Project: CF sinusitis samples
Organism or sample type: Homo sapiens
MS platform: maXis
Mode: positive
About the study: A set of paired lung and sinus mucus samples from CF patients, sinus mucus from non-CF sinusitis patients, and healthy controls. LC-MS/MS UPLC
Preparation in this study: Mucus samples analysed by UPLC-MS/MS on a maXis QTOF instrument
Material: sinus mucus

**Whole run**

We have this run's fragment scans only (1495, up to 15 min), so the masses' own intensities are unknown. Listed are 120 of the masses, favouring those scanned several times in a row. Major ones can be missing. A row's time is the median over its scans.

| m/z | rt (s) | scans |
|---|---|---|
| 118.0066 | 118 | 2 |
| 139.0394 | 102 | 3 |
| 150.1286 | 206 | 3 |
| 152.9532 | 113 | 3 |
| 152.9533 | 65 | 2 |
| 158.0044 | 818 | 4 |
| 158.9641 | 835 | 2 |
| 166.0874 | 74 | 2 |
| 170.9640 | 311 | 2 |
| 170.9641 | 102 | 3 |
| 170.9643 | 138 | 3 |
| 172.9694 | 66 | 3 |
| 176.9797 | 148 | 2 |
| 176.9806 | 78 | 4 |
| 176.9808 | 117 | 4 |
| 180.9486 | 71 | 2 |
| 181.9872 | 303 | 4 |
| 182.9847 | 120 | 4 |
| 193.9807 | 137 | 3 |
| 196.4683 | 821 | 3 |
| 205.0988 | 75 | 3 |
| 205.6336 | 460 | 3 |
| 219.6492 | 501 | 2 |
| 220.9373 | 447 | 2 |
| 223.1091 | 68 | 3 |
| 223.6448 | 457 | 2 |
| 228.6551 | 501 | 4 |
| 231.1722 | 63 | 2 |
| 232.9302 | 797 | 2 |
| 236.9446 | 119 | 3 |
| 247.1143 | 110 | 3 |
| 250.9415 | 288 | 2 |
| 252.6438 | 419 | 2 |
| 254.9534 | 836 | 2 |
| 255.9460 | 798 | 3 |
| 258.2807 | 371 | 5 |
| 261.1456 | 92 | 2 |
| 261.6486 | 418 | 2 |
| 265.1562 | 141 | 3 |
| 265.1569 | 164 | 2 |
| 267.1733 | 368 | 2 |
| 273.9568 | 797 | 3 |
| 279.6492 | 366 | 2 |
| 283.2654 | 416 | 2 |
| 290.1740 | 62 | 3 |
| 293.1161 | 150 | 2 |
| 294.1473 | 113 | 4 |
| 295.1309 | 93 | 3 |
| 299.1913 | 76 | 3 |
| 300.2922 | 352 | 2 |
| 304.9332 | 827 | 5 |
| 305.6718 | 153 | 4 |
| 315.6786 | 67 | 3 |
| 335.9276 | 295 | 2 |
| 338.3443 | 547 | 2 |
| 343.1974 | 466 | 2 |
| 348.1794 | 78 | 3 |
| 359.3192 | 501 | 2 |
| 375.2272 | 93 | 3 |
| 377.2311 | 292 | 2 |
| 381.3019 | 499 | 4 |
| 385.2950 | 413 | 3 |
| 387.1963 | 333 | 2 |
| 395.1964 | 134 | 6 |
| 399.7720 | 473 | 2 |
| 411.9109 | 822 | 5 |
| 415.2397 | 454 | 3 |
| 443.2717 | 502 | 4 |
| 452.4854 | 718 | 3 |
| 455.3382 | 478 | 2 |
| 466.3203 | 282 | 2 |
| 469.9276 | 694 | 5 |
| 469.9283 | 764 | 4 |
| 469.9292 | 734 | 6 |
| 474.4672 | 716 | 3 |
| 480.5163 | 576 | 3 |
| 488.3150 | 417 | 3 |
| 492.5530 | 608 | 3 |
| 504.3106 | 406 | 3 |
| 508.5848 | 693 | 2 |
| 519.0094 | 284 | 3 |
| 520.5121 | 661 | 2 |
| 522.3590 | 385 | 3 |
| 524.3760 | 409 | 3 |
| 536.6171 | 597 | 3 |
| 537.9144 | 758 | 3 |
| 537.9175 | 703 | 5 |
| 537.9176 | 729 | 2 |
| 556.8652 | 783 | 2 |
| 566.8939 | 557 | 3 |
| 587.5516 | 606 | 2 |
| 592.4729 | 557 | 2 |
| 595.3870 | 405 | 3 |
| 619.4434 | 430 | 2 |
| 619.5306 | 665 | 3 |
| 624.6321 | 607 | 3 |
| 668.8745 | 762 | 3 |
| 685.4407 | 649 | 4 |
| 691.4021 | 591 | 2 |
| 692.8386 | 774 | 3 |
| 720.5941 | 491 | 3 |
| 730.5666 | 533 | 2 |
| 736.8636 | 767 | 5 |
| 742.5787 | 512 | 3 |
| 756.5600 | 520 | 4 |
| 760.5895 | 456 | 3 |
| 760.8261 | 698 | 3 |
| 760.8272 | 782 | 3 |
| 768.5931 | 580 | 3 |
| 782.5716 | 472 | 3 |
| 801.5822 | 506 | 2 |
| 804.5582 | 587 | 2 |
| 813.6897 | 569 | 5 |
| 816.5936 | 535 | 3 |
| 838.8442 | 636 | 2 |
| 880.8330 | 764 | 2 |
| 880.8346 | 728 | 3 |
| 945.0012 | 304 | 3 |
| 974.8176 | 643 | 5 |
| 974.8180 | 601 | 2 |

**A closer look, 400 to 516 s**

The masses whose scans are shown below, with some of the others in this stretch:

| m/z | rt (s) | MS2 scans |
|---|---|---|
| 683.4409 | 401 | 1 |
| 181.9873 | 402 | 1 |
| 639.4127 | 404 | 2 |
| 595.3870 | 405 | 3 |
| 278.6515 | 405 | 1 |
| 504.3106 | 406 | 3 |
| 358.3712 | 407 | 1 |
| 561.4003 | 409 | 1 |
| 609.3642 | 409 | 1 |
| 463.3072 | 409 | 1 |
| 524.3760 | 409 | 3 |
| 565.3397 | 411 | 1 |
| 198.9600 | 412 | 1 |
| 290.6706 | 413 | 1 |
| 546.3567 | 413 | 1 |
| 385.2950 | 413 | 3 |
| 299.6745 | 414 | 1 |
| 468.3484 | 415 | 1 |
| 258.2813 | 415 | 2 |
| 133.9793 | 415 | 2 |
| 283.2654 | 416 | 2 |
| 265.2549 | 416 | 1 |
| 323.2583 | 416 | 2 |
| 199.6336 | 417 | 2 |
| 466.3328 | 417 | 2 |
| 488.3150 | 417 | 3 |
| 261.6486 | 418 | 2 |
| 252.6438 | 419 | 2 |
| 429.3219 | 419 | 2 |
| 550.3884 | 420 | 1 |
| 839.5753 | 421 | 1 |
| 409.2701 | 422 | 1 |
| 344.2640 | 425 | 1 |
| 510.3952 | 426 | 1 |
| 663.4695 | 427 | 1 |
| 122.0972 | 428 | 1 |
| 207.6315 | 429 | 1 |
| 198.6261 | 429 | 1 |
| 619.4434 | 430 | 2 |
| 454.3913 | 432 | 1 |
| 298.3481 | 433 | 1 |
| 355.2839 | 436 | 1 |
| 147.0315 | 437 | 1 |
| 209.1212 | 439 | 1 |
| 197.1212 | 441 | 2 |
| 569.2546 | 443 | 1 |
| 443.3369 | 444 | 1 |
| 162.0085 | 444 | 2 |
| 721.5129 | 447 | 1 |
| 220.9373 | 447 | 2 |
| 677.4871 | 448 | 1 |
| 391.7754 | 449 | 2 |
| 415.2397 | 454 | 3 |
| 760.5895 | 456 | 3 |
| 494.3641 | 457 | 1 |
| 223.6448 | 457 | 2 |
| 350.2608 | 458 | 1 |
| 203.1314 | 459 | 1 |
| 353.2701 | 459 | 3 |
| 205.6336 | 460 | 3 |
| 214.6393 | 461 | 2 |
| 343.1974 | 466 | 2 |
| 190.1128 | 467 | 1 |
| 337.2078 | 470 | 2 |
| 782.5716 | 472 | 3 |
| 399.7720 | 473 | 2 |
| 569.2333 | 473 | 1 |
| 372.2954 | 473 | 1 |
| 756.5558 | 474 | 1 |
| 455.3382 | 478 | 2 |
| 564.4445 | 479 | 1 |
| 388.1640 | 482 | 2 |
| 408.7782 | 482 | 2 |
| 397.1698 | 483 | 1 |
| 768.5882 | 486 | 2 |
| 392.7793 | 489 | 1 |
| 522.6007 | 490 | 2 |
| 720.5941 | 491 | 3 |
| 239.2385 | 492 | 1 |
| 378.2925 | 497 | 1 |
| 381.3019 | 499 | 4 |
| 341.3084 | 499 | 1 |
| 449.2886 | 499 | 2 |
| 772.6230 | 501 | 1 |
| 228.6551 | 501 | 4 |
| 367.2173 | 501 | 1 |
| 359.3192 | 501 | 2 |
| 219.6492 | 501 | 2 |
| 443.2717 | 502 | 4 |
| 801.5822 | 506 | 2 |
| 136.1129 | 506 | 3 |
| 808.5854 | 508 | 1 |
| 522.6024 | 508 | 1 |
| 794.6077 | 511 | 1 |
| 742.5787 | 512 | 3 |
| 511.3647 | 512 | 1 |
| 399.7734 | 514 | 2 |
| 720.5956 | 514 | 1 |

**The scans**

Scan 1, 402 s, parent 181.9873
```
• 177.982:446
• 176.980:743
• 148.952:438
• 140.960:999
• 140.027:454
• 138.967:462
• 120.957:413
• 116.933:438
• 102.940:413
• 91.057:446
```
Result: Reads as inorganic or metal-containing ion. Confidence 0.65.

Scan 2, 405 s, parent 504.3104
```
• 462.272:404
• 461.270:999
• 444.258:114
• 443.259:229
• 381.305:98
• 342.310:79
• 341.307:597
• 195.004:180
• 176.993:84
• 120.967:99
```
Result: Ion formula C23H48NNaO7P+; adduct and structure open. This scan alone may not settle the call.

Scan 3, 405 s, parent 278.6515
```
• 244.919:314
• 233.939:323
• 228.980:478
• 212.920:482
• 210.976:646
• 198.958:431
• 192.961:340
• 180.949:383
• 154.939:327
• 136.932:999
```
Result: Reads as inorganic or metal-containing ion. Confidence 0.65.

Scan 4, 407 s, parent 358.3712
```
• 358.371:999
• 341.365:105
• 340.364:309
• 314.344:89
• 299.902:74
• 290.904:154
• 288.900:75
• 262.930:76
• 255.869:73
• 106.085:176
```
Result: Ion formula probably C22H48NO2+.

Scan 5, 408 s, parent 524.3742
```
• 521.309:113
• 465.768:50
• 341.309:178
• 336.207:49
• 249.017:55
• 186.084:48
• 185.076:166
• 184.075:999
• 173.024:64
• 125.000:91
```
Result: Ion formula C26H55NO7P+; adduct and structure open. Confidence 1.00. Likely class: Glycerophospholipids.
Peak assignments:
  125.000 = C2H6O4P+
  184.075 = C5H15NO4P+
  341.309 = C24H39N+•

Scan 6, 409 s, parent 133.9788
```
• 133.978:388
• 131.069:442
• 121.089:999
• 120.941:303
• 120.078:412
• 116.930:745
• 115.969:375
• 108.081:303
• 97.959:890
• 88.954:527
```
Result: Reads as inorganic or metal-containing ion. This scan alone may not settle the call. Confidence 0.70.

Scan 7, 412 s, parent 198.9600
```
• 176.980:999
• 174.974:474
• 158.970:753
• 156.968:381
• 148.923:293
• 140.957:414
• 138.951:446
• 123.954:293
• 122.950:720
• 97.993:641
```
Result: Reads as inorganic or metal-containing ion. Confidence 0.65.

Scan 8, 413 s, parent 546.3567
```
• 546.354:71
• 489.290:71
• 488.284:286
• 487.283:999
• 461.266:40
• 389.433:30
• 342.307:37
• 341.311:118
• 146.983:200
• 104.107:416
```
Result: Tentatively the lipid LPC 18:0 (C26H54NO7P, [M+Na]+). Confidence 0.52.
Peak assignments:
  104.107 = C5H14NO+
  146.983 = C2H5NaO4P+
  341.311 = C24H39N+•
  487.283 = C23H45NaO7P+
  546.354 = C26H54NNaO7P+ (precursor)

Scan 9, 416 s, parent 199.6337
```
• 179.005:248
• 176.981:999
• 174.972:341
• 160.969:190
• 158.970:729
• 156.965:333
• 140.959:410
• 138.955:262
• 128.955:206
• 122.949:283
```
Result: Reads as inorganic or metal-containing ion. Confidence 0.65.

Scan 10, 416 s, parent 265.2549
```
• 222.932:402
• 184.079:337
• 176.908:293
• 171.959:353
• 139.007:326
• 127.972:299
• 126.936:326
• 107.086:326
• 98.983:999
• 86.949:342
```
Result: Ion formula probably C18H33O+. Another ion of the same compound would help confirm this. Much of the strong signal is not assigned to this ion.

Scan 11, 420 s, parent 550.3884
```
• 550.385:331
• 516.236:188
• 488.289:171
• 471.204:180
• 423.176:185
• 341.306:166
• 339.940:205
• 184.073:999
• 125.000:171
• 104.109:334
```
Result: Lipid: LPC 20:1 (C28H56NO7P, [M+H]+).
Peak assignments:
  125.000 = C2H6O4P+
  341.306 = C21H41O3+
  550.385 = C28H57NO7P+ (precursor)

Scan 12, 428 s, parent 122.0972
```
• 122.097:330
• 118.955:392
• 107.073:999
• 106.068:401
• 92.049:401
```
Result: Ion C8H12N+, likely [M+H]+ of C8H11N; structure open. Confidence 0.98.
Peak assignments:
  92.049 = C6H6N+
  107.073 = C7H9N+•
  122.097 = C8H12N+ (precursor)
Possible structures for C8H11N [M+H]+ (probability):
  N,N-Dimethylaniline, CN(C)c1ccccc1 (0.48)
  2,4,6-Trimethylpyridine, Cc1cc(C)nc(C)c1 (0.06)
  not listed (0.46)

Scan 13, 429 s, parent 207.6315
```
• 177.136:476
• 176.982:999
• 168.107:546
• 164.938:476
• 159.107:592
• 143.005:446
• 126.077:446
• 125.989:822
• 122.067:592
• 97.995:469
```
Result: No annotation.

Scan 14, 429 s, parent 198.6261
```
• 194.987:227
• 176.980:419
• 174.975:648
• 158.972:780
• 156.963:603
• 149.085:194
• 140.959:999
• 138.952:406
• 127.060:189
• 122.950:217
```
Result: Reads as inorganic or metal-containing ion. Confidence 0.65.

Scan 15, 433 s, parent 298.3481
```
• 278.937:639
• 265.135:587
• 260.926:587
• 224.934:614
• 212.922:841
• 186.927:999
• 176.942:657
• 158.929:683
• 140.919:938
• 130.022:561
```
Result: Ion formula probably C20H44N+. This scan alone may not settle the call. Much of the strong signal is not assigned to this ion.

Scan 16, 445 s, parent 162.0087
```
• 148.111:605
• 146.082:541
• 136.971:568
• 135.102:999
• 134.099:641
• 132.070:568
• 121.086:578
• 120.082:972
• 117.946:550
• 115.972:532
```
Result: Not annotated.

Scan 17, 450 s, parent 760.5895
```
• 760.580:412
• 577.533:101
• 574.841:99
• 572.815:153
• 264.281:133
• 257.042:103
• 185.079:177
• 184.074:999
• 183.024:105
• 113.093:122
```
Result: Probably PC 34:1, C42H82NO8P, as [M+H]+. Confidence 0.75.
Peak assignments:
  184.074 = C5H15NO4P+
  577.533 = C34H74O4P+

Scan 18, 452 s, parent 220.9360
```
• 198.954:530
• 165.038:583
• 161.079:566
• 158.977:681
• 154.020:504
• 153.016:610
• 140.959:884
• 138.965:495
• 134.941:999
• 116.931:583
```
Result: Reads as inorganic or metal-containing ion. Confidence 0.65.

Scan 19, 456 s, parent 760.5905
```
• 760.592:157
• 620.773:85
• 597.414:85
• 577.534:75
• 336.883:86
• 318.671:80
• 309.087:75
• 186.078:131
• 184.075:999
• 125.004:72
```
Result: Probably PC 34:1, C42H82NO8P, as [M+H]+. Confidence 0.75.
Peak assignments:
  184.075 = C5H15NO4P+
  760.592 = C42H83NO8P+ (precursor)

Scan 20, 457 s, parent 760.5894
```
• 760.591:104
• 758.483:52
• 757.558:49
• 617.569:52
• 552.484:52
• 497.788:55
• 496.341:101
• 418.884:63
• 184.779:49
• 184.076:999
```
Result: phosphatidylcholine; PC 34:1; C42H82NO8P; [M+H]+.
Peak assignments:
  184.076 = C12H10NO+
  496.341 = C24H51NO7P+
  760.591 = C42H83NO8P+ (precursor)

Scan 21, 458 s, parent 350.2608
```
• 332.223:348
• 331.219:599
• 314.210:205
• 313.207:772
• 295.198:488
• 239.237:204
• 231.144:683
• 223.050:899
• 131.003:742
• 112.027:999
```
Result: No confident match or formula.

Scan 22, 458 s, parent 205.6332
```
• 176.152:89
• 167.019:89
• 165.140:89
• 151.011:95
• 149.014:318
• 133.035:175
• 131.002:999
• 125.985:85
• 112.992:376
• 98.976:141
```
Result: No confident match or formula.

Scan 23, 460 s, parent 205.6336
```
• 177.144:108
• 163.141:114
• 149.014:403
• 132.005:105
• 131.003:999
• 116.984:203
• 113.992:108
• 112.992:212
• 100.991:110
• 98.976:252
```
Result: Unassigned.

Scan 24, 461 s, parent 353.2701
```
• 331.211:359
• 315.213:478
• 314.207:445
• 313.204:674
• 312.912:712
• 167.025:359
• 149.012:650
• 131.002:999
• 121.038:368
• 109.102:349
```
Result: Ion formula probably C19H38NaO4+. Another ion of the same compound would help confirm this. Much of the strong signal is not assigned to this ion.

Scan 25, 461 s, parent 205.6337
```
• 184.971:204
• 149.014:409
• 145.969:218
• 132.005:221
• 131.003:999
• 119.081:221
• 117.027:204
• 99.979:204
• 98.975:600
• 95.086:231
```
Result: Not annotated.

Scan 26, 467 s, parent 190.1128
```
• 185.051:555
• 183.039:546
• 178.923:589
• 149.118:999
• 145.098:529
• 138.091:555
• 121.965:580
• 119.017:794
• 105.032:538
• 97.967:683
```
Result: No annotation.

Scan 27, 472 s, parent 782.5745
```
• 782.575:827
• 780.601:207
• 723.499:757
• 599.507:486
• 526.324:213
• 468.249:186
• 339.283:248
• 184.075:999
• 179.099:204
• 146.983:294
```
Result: Probably PC 36:4, C44H80NO8P, as [M+H]+. Confidence 0.90.
Peak assignments:
  184.075 = C5H15NO4P+
  599.507 = C39H67O4+
  723.499 = C41H72O8P+
  782.575 = C44H81NO8P+ (precursor)

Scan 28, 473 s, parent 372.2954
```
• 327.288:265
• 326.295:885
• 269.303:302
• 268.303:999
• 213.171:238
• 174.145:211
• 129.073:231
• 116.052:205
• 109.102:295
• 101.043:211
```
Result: Not annotated.

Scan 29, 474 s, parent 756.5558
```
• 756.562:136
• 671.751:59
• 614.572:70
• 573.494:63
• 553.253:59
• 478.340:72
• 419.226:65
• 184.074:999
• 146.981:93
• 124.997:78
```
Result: Tentatively the lipid PC 34:3 (C42H78NO8P, [M+H]+). Confidence 0.58.
Peak assignments:
  184.074 = C5H15NO4P+
  614.572 = C37H76NO5+
  756.562 = C42H79NO8P+ (precursor)

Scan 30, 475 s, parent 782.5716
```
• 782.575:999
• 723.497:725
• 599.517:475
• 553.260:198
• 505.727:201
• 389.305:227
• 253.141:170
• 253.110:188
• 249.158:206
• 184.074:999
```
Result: Ion formula probably C44H81NO8P+. This scan alone may not settle the call.

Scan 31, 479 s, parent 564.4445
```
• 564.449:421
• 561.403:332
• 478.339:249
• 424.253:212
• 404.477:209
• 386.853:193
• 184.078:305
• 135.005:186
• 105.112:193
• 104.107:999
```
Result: Ion formula probably C30H63NO6P+. Much of the strong signal is not assigned to this ion.

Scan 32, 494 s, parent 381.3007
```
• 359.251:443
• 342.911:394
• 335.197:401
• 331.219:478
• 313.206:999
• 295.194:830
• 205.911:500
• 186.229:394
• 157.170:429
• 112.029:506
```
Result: Ion formula probably C21H42NaO4+. Another ion of the same compound would help confirm this. Much of the strong signal is not assigned to this ion.

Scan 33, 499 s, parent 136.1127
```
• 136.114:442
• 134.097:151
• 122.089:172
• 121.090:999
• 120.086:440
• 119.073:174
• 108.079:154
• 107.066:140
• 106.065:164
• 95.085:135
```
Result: Ion formula C9H14N+; adduct and structure open. This scan alone may not settle the call.

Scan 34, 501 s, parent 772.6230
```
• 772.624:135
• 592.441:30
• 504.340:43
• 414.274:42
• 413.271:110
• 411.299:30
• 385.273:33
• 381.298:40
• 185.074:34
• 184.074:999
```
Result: Lipid: PC O-36:2 (C44H86NO7P, [M+H]+).
Peak assignments:
  184.074 = C5H15NO4P+
  413.271 = C26H37O4+
  772.624 = C44H87NO7P+ (precursor)

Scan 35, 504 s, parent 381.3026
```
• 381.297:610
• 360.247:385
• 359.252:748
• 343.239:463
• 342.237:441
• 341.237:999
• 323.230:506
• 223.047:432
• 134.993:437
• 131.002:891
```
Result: Ion formula probably C21H42NaO4+. Another ion of the same compound would help confirm this. Much of the strong signal is not assigned to this ion.

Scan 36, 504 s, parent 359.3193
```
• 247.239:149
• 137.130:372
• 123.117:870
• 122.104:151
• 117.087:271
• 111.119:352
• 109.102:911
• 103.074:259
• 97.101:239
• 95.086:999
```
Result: Ion formula C21H43O4+; adduct and structure open.

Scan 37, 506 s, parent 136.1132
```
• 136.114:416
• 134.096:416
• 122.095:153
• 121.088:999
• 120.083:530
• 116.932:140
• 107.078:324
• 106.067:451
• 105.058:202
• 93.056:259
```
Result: Ion formula C9H14N+; adduct and structure open. This scan alone may not settle the call.

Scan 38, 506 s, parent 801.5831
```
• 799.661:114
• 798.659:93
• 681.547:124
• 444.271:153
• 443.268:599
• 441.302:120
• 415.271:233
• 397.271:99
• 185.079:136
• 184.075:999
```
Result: Ion formula probably C43H82N2O9P+.
Peak assignments:
  184.075 = C5H15NO4P+
  397.271 = C21H37N2O5+

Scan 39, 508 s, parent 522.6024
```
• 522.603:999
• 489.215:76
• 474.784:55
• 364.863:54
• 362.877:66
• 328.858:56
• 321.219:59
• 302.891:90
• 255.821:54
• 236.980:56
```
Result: Ion formula probably C36H76N+. This scan alone may not settle the call.

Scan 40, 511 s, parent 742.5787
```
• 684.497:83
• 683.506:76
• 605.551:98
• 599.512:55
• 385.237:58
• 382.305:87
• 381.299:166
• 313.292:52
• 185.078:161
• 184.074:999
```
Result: Ion C42H81NO7P+, likely [M+H]+ of C42H80NO7P; structure open. Confidence 0.96.
Peak assignments:
  184.074 = C5H15NO4P+
  605.551 = C39H73O4+
  683.506 = C39H72O7P+
  684.497 = C38H71NO7P+

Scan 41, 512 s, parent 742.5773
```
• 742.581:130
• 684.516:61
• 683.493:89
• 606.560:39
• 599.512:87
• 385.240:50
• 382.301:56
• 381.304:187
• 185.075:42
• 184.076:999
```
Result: Ion formula C40H82NNaO7P+; adduct and structure open. Confidence 0.97. Likely class: Glycerophospholipids. Another ion of the same compound would help confirm this.
Peak assignments:
  184.076 = C12H10NO+
  742.581 = C40H82NNaO7P+ (precursor)

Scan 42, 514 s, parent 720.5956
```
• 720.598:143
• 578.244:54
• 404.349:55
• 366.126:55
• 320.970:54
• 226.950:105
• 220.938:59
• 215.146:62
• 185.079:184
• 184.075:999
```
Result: [M+H]+ of PC O-32:0, C40H82NO7P (rule-based lipid annotation). Only the total of carbons and double bonds is known.
Peak assignments:
  184.075 = C5H15NO4P+
  720.598 = C40H83NO7P+ (precursor)

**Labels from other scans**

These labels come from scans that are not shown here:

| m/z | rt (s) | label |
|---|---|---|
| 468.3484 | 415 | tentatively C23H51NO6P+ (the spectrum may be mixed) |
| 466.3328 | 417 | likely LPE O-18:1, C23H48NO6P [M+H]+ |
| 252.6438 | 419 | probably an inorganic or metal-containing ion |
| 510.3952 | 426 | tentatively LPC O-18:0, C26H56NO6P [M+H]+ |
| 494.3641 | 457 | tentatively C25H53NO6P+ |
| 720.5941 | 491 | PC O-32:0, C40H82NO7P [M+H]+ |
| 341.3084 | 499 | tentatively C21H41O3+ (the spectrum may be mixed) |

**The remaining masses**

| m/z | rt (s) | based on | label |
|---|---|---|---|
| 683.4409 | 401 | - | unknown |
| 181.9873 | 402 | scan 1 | probably an inorganic or metal-containing ion |
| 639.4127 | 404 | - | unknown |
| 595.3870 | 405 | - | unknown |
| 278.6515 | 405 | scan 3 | probably an inorganic or metal-containing ion |
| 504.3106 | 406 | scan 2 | probably C23H48NNaO7P+ |
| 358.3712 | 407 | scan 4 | tentatively C22H48NO2+ |
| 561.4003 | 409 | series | likely a PEG-type polymer or detergent, in a series with steps of C2H4O |
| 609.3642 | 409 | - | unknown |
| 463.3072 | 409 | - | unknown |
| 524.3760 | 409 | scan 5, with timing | probably [M+H]+ of the molecule that gives 546.3567 (tentatively LPC 18:0) |
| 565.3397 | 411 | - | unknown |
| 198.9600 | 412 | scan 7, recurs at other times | probably an inorganic or metal-containing ion (perhaps background, or a peak's tail) |
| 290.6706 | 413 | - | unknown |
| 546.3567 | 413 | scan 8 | tentatively LPC 18:0, C26H54NO7P [M+Na]+ |
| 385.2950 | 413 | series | likely a PEG-type polymer or detergent, in a series with steps of C2H4O |
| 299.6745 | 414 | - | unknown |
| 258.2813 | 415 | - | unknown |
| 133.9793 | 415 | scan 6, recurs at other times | probably an inorganic or metal-containing ion (perhaps background, or a peak's tail) |
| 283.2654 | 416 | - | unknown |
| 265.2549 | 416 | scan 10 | tentatively C18H33O+ (the spectrum may be mixed) |
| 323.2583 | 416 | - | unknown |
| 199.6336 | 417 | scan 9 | probably an inorganic or metal-containing ion |
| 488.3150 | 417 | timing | probably [M+Na]+ of the molecule that gives 466.3328 (likely LPE O-18:1) |
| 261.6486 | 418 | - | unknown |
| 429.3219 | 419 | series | likely a PEG-type polymer or detergent, in a series with steps of C2H4O |
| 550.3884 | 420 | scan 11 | LPC 20:1, C28H56NO7P [M+H]+ |
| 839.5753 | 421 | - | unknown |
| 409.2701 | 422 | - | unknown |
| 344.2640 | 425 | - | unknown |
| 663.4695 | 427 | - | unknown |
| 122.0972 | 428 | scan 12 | probably C8H11N [M+H]+ |
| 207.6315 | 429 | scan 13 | unknown |
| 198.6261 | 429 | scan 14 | probably an inorganic or metal-containing ion |
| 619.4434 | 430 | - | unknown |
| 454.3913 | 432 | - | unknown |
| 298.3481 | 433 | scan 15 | tentatively C20H44N+ (the spectrum may be mixed) |
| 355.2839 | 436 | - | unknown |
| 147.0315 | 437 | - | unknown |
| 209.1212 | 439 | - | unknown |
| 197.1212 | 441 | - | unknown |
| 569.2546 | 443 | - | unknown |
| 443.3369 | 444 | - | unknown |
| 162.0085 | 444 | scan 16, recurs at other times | unknown (perhaps background, or a peak's tail) |
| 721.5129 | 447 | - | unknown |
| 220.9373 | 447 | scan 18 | probably an inorganic or metal-containing ion |
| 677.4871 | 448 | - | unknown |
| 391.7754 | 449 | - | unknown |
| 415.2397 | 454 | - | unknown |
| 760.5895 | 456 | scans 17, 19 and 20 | likely PC 34:1, C42H82NO8P [M+H]+ |
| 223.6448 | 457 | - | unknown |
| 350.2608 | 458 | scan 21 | unknown |
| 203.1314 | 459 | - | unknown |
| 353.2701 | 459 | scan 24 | tentatively C19H38NaO4+ (the spectrum may be mixed) |
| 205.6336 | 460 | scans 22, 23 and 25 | unknown |
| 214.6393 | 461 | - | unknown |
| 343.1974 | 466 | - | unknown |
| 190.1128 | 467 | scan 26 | unknown |
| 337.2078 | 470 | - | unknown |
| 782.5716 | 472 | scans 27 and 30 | likely PC 36:4, C44H80NO8P [M+H]+ |
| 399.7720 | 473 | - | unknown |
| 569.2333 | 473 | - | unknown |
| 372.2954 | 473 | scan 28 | unknown |
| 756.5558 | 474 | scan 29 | tentatively PC 34:3, C42H78NO8P [M+H]+ |
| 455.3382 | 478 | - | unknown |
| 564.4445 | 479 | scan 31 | tentatively C30H63NO6P+ (the spectrum may be mixed) |
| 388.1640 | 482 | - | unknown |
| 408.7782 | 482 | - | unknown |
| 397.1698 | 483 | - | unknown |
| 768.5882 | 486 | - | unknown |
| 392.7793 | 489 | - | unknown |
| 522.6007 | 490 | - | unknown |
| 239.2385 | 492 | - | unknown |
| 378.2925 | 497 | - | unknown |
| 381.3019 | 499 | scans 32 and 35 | tentatively C21H42NaO4+ (the spectrum may be mixed) |
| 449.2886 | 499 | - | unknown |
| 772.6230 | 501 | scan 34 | PC O-36:2, C44H86NO7P [M+H]+ |
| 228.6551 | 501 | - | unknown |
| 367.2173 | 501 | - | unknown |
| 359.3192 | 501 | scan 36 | probably C21H43O4+ |
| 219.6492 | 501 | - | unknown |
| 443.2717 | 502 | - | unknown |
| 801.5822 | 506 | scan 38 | tentatively C43H82N2O9P+ |
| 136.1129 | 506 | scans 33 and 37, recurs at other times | probably C9H14N+ (perhaps background, or a peak's tail) |
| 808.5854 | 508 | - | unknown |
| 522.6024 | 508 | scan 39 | tentatively C36H76N+ |
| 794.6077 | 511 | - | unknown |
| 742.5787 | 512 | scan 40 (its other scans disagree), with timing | probably C42H80NO7P [M+H]+, though it may just be [M+Na]+ of the molecule that gives 720.5956 (PC O-32:0) |
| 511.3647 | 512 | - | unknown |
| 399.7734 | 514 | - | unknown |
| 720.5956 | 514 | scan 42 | PC O-32:0, C40H82NO7P [M+H]+ |

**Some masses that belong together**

- At 413 s, 2 masses probably come from one molecule, tentatively LPC 18:0 (C26H54NO7P): 546.3567 [M+Na]+ and 524.3760 [M+H]+.
- At 417 s, 2 masses probably come from one molecule, likely LPE O-18:1 (C23H48NO6P): 466.3328 [M+H]+ and 488.3150 [M+Na]+.